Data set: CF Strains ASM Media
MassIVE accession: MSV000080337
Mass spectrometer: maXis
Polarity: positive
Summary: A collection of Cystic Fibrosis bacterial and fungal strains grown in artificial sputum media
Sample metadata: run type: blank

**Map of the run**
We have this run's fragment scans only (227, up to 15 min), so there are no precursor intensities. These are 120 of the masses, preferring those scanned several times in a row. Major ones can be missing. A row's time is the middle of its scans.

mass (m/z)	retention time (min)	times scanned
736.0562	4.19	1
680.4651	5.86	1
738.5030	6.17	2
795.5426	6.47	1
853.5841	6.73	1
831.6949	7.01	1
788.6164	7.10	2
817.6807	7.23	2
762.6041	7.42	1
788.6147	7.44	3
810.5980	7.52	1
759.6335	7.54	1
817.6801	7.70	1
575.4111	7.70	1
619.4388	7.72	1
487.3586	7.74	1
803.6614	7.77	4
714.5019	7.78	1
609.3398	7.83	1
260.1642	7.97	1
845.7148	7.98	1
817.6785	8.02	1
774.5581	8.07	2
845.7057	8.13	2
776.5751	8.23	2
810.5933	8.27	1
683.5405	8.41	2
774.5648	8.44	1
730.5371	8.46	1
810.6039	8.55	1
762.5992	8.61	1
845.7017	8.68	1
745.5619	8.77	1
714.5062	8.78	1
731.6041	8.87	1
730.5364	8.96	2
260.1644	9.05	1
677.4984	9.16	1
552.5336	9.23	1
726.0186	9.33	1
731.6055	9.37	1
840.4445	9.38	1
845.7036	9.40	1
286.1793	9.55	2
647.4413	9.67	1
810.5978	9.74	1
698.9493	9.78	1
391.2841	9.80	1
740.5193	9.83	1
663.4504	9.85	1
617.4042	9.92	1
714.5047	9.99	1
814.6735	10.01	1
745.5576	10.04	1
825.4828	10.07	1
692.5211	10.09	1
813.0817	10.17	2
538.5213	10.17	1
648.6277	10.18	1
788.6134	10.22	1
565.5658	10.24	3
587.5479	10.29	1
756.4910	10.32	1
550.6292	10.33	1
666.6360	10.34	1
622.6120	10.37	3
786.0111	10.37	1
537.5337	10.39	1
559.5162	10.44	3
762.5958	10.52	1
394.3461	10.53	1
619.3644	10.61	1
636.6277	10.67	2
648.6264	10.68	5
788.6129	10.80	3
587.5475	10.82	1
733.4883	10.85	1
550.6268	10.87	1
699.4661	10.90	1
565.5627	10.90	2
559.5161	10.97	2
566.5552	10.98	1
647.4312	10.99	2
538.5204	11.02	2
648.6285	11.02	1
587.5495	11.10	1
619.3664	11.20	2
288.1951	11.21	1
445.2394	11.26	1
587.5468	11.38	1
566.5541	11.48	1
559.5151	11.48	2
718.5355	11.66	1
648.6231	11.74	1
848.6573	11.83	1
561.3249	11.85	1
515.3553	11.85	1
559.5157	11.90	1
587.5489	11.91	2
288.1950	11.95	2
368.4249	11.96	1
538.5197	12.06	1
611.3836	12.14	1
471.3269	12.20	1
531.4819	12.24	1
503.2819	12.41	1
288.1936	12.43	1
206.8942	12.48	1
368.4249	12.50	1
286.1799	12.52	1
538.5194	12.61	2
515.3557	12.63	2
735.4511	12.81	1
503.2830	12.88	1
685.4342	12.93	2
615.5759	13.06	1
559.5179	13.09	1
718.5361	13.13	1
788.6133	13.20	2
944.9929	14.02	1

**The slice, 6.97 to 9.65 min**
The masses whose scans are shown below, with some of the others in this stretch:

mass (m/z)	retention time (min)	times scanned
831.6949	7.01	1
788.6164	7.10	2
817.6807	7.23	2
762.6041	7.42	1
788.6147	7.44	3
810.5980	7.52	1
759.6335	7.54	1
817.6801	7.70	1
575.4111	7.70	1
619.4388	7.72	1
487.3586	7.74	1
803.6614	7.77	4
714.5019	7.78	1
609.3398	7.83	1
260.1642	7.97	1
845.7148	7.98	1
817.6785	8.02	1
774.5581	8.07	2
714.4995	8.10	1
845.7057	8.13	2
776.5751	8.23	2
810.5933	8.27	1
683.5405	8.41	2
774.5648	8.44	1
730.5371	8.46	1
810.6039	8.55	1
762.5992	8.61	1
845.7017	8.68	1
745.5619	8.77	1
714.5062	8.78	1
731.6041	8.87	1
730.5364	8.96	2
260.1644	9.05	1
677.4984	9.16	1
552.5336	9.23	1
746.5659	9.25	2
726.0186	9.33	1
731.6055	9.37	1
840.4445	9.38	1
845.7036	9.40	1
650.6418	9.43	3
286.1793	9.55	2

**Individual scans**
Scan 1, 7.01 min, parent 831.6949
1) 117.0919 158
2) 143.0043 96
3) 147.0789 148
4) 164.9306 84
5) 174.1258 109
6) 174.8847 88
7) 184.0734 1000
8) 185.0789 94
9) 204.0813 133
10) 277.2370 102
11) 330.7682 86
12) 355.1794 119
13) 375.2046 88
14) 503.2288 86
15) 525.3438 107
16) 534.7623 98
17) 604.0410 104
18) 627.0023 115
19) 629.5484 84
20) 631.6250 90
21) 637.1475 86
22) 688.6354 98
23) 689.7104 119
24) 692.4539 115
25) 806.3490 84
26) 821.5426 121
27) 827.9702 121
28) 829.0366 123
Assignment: A weak lead: SM 42:0;O4, C47H97N2O8P, [M+H-H2O]+. Estimated probability 0.63.
Annotated peaks: 117.0919 = C6H13O2+ | 204.0813 = C15H10N+ | 277.2370 = C15H33O4+ | 688.6354 = C41H87NO4P+

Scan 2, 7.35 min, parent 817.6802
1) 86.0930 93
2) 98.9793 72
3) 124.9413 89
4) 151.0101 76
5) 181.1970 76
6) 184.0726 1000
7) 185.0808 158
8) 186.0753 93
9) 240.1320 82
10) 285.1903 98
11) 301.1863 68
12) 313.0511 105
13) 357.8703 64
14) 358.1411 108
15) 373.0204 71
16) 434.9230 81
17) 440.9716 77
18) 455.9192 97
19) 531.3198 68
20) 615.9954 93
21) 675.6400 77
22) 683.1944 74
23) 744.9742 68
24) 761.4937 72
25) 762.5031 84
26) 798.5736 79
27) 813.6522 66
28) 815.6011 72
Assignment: Likely the lipid PC O-38:2 (C46H90NO7P, [M+NH4]+). Estimated probability 0.74.
Annotated peaks: 185.0808 = C9H13O4+ | 301.1863 = C11H30N2O5P+

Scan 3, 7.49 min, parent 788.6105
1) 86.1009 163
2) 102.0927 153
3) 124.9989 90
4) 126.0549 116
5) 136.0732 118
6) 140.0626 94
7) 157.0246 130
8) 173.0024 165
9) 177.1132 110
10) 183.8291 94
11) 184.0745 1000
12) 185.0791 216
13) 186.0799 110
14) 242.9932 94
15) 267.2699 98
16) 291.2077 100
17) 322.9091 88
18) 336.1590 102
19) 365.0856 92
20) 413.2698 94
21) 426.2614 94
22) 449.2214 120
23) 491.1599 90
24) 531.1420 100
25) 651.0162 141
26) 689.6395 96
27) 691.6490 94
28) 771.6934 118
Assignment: Best ion formula, uncertain: C44H87NO8P+. This scan alone may not settle the call. Estimated probability 0.87.
Annotated peaks: 102.0927 = C5H12NO+ | 124.9989 = C2H6O4P+ | 126.0549 = C6H8NO2+ | 267.2699 = C18H35O+ | 291.2077 = C15H32O3P+

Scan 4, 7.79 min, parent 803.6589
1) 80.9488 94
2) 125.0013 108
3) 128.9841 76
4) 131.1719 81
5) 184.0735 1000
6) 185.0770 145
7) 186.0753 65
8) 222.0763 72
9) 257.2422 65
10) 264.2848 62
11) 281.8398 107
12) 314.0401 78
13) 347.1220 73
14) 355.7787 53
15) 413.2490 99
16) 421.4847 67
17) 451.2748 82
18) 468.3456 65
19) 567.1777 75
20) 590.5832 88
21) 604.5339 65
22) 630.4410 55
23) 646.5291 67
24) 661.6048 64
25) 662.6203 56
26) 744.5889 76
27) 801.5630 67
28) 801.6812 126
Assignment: Best ion formula, uncertain: C45H92N2O7P+.
Annotated peaks: 222.0763 = C11H12NO4+ | 468.3456 = C23H51NO6P+ | 662.6203 = C39H85NO4P+ | 744.5889 = C42H83NO7P+

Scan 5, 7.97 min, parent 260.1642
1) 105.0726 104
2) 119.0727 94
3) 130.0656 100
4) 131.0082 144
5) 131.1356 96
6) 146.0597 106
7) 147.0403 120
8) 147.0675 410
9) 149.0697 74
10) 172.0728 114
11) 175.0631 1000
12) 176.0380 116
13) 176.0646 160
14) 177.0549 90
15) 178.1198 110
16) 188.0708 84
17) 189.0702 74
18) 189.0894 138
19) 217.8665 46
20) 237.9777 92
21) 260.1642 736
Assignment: [M+H]+ of C16H21NO2; best candidate, uncertain: 2-heptyl-3-hydroxy-4(1H)-Quinolone, CCCCCCCc1nc2ccccc2c(O)c1O. Estimated probability 0.55.
Structure candidates for C16H21NO2 [M+H]+, most likely first: 2-heptyl-3-hydroxy-4(1H)-Quinolone, CCCCCCCc1nc2ccccc2c(O)c1O, p=0.55 | none of these, p=0.45
Annotated peaks: 130.0656 = C9H8N+ | 146.0597 = C9H8NO+ | 188.0708 = C11H10NO2+ | 260.1642 = precursor

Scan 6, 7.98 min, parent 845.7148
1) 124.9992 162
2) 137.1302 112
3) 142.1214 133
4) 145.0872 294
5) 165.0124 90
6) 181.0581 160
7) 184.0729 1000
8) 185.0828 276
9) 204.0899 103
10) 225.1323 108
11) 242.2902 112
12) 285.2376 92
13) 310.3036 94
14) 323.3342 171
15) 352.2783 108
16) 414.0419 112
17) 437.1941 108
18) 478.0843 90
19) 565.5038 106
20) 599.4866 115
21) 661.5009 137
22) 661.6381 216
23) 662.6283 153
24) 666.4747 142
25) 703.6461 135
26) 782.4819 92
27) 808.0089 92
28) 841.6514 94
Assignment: A weak lead: PC O-40:2, C48H94NO7P, [M+NH4]+. This scan alone may not settle the call. Estimated probability 0.69.
Annotated peaks: 142.1214 = C8H16NO+ | 145.0872 = C7H13O3+ | 565.5038 = C31H70N2O4P+ | 662.6283 = C46H80NO+

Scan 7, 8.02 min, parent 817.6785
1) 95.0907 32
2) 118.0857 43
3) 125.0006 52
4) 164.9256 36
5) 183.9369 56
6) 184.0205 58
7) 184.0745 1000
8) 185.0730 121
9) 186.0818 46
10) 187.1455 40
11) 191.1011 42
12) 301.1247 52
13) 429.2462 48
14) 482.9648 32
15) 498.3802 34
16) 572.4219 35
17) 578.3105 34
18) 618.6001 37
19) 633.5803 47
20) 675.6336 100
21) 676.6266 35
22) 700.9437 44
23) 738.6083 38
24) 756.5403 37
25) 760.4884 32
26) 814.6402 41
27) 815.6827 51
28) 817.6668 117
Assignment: Best ion formula, uncertain: C46H94N2O7P+. Estimated probability 0.74.
Annotated peaks: 118.0857 = C5H12NO2+ | 125.0006 = C2H6O4P+ | 191.1011 = C7H15N2O4+

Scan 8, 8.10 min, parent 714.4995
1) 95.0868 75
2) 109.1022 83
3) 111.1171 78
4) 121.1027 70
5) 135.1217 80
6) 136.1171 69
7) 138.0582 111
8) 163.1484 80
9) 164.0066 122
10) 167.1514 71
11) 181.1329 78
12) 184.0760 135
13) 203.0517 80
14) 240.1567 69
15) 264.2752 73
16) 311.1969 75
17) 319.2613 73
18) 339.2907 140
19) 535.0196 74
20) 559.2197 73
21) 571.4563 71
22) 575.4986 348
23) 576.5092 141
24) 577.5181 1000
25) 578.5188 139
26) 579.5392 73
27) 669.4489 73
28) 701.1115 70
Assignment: Small ions: 163.1484 C12H19+, 111.1171 C8H15+, 109.1022 C8H13+, 95.0868 C7H11+.

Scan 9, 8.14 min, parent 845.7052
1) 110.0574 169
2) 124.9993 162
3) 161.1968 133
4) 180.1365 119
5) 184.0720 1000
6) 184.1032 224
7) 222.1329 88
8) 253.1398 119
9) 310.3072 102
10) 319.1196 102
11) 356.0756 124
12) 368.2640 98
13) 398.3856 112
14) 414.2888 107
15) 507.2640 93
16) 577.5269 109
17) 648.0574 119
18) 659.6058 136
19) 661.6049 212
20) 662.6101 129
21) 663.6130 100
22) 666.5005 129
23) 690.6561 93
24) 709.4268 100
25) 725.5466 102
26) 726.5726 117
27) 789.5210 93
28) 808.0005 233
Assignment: Best ion formula, uncertain: C48H98N2O7P+. This scan alone may not settle the call.

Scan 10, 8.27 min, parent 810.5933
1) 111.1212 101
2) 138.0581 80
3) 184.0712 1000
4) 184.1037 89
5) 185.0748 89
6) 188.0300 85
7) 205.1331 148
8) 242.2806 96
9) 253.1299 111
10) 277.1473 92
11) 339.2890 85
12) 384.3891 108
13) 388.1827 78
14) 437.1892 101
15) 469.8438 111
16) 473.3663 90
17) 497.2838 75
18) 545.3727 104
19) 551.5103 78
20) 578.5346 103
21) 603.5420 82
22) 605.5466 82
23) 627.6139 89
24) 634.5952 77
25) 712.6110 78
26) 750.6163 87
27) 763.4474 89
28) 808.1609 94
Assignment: Best ion formula, uncertain: C44H86NNaO8P+. This ion alone may not settle the call. Estimated probability 0.83.

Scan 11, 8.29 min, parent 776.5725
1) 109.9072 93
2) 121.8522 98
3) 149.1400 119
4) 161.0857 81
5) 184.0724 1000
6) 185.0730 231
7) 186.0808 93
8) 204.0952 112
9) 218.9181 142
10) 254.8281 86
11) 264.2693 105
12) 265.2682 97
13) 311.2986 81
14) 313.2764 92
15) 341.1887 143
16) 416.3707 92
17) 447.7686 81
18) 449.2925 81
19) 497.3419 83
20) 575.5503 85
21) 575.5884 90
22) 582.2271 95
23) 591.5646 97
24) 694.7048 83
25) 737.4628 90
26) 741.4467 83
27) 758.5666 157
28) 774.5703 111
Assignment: Small ions: 149.1400 C5H17N4O+.

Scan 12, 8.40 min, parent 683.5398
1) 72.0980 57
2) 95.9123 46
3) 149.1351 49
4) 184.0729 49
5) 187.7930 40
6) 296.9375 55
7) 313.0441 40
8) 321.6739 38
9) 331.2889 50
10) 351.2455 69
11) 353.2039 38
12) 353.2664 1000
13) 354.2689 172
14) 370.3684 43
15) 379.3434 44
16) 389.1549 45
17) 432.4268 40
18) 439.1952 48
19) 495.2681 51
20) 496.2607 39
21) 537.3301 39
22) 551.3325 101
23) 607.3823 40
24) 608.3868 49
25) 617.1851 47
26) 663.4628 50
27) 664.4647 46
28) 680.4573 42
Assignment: Composition C38H76NaO8+; not identified further. This scan alone may not settle the call. Estimated probability 0.91.

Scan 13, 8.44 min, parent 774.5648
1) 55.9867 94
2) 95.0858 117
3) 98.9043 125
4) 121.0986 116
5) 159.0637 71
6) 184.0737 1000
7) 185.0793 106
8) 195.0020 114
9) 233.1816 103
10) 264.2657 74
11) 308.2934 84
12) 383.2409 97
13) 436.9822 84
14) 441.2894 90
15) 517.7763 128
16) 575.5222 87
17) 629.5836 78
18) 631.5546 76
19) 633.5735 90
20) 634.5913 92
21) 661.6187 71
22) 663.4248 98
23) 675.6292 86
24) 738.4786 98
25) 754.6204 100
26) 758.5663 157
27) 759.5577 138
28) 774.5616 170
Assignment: Likely the lipid PC 34:2;O (C42H80NO9P, [M+H]+). Estimated probability 0.74.
Annotated peaks: 95.0858 = C7H11+ | 308.2934 = C20H38NO+ | 383.2409 = C21H35O6+ | 774.5616 = precursor

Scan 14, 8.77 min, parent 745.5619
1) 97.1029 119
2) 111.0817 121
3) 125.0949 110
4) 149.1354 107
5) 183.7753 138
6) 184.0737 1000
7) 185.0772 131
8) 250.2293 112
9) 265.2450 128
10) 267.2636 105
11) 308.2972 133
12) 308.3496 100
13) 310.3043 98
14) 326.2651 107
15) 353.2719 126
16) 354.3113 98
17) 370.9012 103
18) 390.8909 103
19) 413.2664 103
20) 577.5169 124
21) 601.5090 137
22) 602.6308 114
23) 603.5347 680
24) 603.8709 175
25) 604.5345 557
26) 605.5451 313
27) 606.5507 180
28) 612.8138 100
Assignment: Small ions: 111.0817 C7H11O+.

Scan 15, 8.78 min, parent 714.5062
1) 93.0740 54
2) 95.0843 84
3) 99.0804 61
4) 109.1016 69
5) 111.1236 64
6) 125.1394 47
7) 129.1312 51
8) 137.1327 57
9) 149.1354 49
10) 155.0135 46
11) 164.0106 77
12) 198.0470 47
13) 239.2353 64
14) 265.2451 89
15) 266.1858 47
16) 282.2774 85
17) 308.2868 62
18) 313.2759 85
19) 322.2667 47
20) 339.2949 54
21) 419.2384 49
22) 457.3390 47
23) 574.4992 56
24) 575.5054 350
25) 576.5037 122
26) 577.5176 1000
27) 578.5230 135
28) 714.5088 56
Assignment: Best ion formula, uncertain: C39H73NO8P+. This scan alone may not settle the call. Estimated probability 0.77.
Annotated peaks: 95.0843 = C7H11+ | 99.0804 = C6H11O+ | 109.1016 = C8H13+ | 137.1327 = C10H17+ | 164.0106 = C4H7NO4P+ | 239.2353 = C16H31O+ | 266.1858 = C12H29NO3P+ | 282.2774 = C18H36NO+ | 574.4992 = C33H69NO4P+ | 575.5054 = C37H67O4+ | 577.5176 = C37H69O4+ | 714.5088 = precursor

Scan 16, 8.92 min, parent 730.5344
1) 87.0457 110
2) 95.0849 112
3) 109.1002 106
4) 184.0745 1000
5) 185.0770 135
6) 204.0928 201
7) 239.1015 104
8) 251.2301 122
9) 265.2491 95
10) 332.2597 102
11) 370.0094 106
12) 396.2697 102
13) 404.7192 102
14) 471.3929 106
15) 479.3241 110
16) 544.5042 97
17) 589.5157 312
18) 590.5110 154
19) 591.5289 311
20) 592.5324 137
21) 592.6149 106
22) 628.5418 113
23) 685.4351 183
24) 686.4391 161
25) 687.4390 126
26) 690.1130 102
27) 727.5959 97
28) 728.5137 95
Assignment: Best ion formula, uncertain: C40H77NO8P+. This scan alone may not settle the call. Estimated probability 0.77.
Annotated peaks: 95.0849 = C7H11+ | 109.1002 = C8H13+ | 332.2597 = C21H34NO2+ | 589.5157 = C38H69O4+ | 628.5418 = C37H75NO4P+

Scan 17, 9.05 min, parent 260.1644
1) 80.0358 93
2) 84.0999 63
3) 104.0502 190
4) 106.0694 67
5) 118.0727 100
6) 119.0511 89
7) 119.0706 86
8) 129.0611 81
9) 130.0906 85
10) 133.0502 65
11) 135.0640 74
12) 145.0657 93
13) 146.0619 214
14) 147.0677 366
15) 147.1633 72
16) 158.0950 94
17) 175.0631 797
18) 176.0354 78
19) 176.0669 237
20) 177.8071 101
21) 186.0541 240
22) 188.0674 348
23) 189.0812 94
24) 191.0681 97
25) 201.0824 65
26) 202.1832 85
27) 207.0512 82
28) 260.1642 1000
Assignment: Likely 2-heptyl-3-hydroxy-4(1H)-Quinolone, CCCCCCCc1nc2ccccc2c(O)c1O or a close isomer (C16H21NO2, [M+H]+).

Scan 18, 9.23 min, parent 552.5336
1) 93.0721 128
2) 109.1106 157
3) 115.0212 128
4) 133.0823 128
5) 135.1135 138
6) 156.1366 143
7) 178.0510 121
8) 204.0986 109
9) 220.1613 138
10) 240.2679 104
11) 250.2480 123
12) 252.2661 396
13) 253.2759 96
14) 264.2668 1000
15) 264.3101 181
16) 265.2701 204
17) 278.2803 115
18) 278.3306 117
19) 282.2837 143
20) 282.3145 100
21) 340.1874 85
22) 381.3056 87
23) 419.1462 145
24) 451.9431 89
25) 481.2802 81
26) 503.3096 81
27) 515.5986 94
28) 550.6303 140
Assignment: Likely formula C35H69NO3 ([M+H]+, ion C35H70NO3+). Much of the strong signal is not assigned to this ion.

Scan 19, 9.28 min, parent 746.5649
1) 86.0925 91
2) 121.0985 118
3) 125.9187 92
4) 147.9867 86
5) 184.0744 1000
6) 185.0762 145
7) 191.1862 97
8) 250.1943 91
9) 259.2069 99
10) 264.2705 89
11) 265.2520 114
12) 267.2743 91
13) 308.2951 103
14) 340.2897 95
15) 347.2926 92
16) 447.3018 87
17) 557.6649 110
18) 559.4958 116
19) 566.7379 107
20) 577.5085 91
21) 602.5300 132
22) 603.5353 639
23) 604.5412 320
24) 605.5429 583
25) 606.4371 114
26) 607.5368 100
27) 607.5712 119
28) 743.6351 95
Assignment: Best ion formula, uncertain: C41H81NO8P+. Estimated probability 0.74.
Annotated peaks: 259.2069 = C18H27O+ | 264.2705 = C18H34N+ | 265.2520 = C18H33O+ | 308.2951 = C20H38NO+ | 347.2926 = C23H39O2+ | 602.5300 = C35H73NO4P+ | 603.5353 = C39H71O4+ | 607.5712 = C39H75O4+

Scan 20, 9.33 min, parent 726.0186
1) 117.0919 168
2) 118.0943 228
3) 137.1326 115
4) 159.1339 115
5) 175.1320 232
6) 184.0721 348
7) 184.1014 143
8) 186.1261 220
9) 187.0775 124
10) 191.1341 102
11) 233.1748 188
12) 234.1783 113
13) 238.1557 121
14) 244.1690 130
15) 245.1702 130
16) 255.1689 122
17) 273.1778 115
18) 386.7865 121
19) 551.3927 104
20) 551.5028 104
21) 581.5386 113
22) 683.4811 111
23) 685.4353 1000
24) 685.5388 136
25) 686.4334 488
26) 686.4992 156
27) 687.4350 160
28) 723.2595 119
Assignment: Small ions: 137.1326 C10H17+, 117.0919 C6H13O2+.

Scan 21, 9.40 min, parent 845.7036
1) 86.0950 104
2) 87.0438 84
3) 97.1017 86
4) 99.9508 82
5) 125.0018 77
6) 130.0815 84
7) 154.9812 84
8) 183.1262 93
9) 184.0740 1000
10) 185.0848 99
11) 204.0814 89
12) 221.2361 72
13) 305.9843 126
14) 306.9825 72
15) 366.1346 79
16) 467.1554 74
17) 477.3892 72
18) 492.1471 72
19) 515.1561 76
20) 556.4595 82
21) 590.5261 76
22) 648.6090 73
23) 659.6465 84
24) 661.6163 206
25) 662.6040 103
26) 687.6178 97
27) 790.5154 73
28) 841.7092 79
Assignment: A weak lead: PC O-40:2, C48H94NO7P, [M+NH4]+. This scan alone may not settle the call. Estimated probability 0.67.
Annotated peaks: 87.0438 = C4H7O2+ | 97.1017 = C7H13+ | 204.0814 = C15H10N+ | 590.5261 = C34H73NO4P+ | 661.6163 = C43H81O4+ | 662.6040 = C42H80NO4+

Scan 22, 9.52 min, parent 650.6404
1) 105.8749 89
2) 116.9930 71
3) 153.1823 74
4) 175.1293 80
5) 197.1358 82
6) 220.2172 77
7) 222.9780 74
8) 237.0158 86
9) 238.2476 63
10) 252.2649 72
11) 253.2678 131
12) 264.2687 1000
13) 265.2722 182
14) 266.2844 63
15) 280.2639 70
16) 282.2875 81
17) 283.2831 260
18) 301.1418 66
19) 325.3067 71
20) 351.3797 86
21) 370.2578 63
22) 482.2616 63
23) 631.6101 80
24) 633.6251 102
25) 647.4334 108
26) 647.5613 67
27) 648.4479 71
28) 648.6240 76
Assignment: Likely the lipid Cer 42:1;O2 (C42H83NO3, [M+H]+). Estimated probability 0.74.
Annotated peaks: 264.2687 = C18H34N+ | 266.2844 = C18H36N+ | 280.2639 = C18H34NO+

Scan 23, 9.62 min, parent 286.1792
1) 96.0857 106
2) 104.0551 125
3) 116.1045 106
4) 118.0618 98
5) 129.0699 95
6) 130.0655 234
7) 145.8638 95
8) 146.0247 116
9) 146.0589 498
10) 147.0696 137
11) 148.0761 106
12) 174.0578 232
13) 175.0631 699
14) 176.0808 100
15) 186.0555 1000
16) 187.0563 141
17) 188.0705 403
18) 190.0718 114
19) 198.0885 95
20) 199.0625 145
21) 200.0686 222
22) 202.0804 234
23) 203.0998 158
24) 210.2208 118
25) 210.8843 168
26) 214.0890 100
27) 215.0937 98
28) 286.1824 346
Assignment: Likely formula C18H23NO2 ([M+H]+, ion C18H24NO2+). Estimated probability 0.89. Likely class: Quinolines and derivatives.
Annotated peaks: 129.0699 = C10H9+ | 130.0655 = C9H8N+ | 146.0589 = C9H8NO+ | 148.0761 = C9H10NO+ | 186.0555 = C11H8NO2+ | 188.0705 = C11H10NO2+ | 286.1824 = precursor

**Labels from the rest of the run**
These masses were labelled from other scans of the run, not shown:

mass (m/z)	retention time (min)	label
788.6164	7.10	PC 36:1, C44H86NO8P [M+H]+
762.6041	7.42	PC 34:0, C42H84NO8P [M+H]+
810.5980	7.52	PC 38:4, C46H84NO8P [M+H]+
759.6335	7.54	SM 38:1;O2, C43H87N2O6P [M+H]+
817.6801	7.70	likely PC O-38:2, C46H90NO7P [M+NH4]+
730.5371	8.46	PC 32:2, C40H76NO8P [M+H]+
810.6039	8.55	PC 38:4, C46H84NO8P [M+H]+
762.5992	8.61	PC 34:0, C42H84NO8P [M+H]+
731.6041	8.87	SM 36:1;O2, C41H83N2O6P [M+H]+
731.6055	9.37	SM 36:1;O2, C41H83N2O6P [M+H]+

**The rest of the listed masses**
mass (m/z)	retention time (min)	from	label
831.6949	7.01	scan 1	tentatively SM 42:0;O4, C47H97N2O8P [M+H-H2O]+
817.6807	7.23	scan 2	likely PC O-38:2, C46H90NO7P [M+NH4]+
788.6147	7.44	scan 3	tentatively C44H87NO8P+
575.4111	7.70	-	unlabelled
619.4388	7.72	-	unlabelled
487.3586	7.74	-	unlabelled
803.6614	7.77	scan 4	tentatively C45H92N2O7P+
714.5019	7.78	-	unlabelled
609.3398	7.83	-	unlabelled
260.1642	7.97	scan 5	tentatively 2-heptyl-3-hydroxy-4(1H)-Quinolone, C16H21NO2 [M+H]+
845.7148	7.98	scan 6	tentatively PC O-40:2, C48H94NO7P [M+NH4]+
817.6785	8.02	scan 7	tentatively C46H94N2O7P+
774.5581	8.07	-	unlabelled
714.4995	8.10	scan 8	unlabelled
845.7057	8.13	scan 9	tentatively C48H98N2O7P+
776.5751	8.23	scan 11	unlabelled
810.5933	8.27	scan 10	tentatively C44H86NNaO8P+
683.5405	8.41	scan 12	probably C38H76NaO8+
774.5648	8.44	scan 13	likely PC 34:2;O, C42H80NO9P [M+H]+
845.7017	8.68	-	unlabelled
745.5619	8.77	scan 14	unlabelled
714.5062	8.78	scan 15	tentatively C39H73NO8P+
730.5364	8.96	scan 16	tentatively C40H77NO8P+
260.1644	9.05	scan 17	likely 2-heptyl-3-hydroxy-4(1H)-Quinolone or an isomer, C16H21NO2 [M+H]+
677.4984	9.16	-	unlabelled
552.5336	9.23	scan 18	probably C35H69NO3 [M+H]+ (the spectrum may be mixed)
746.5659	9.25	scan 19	tentatively C41H81NO8P+
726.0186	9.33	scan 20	unlabelled
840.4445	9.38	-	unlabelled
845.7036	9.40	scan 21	tentatively PC O-40:2, C48H94NO7P [M+NH4]+
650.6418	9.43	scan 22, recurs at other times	likely Cer 42:1;O2, C42H83NO3 [M+H]+ (perhaps background, or a peak's tail)
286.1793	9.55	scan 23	probably C18H23NO2 [M+H]+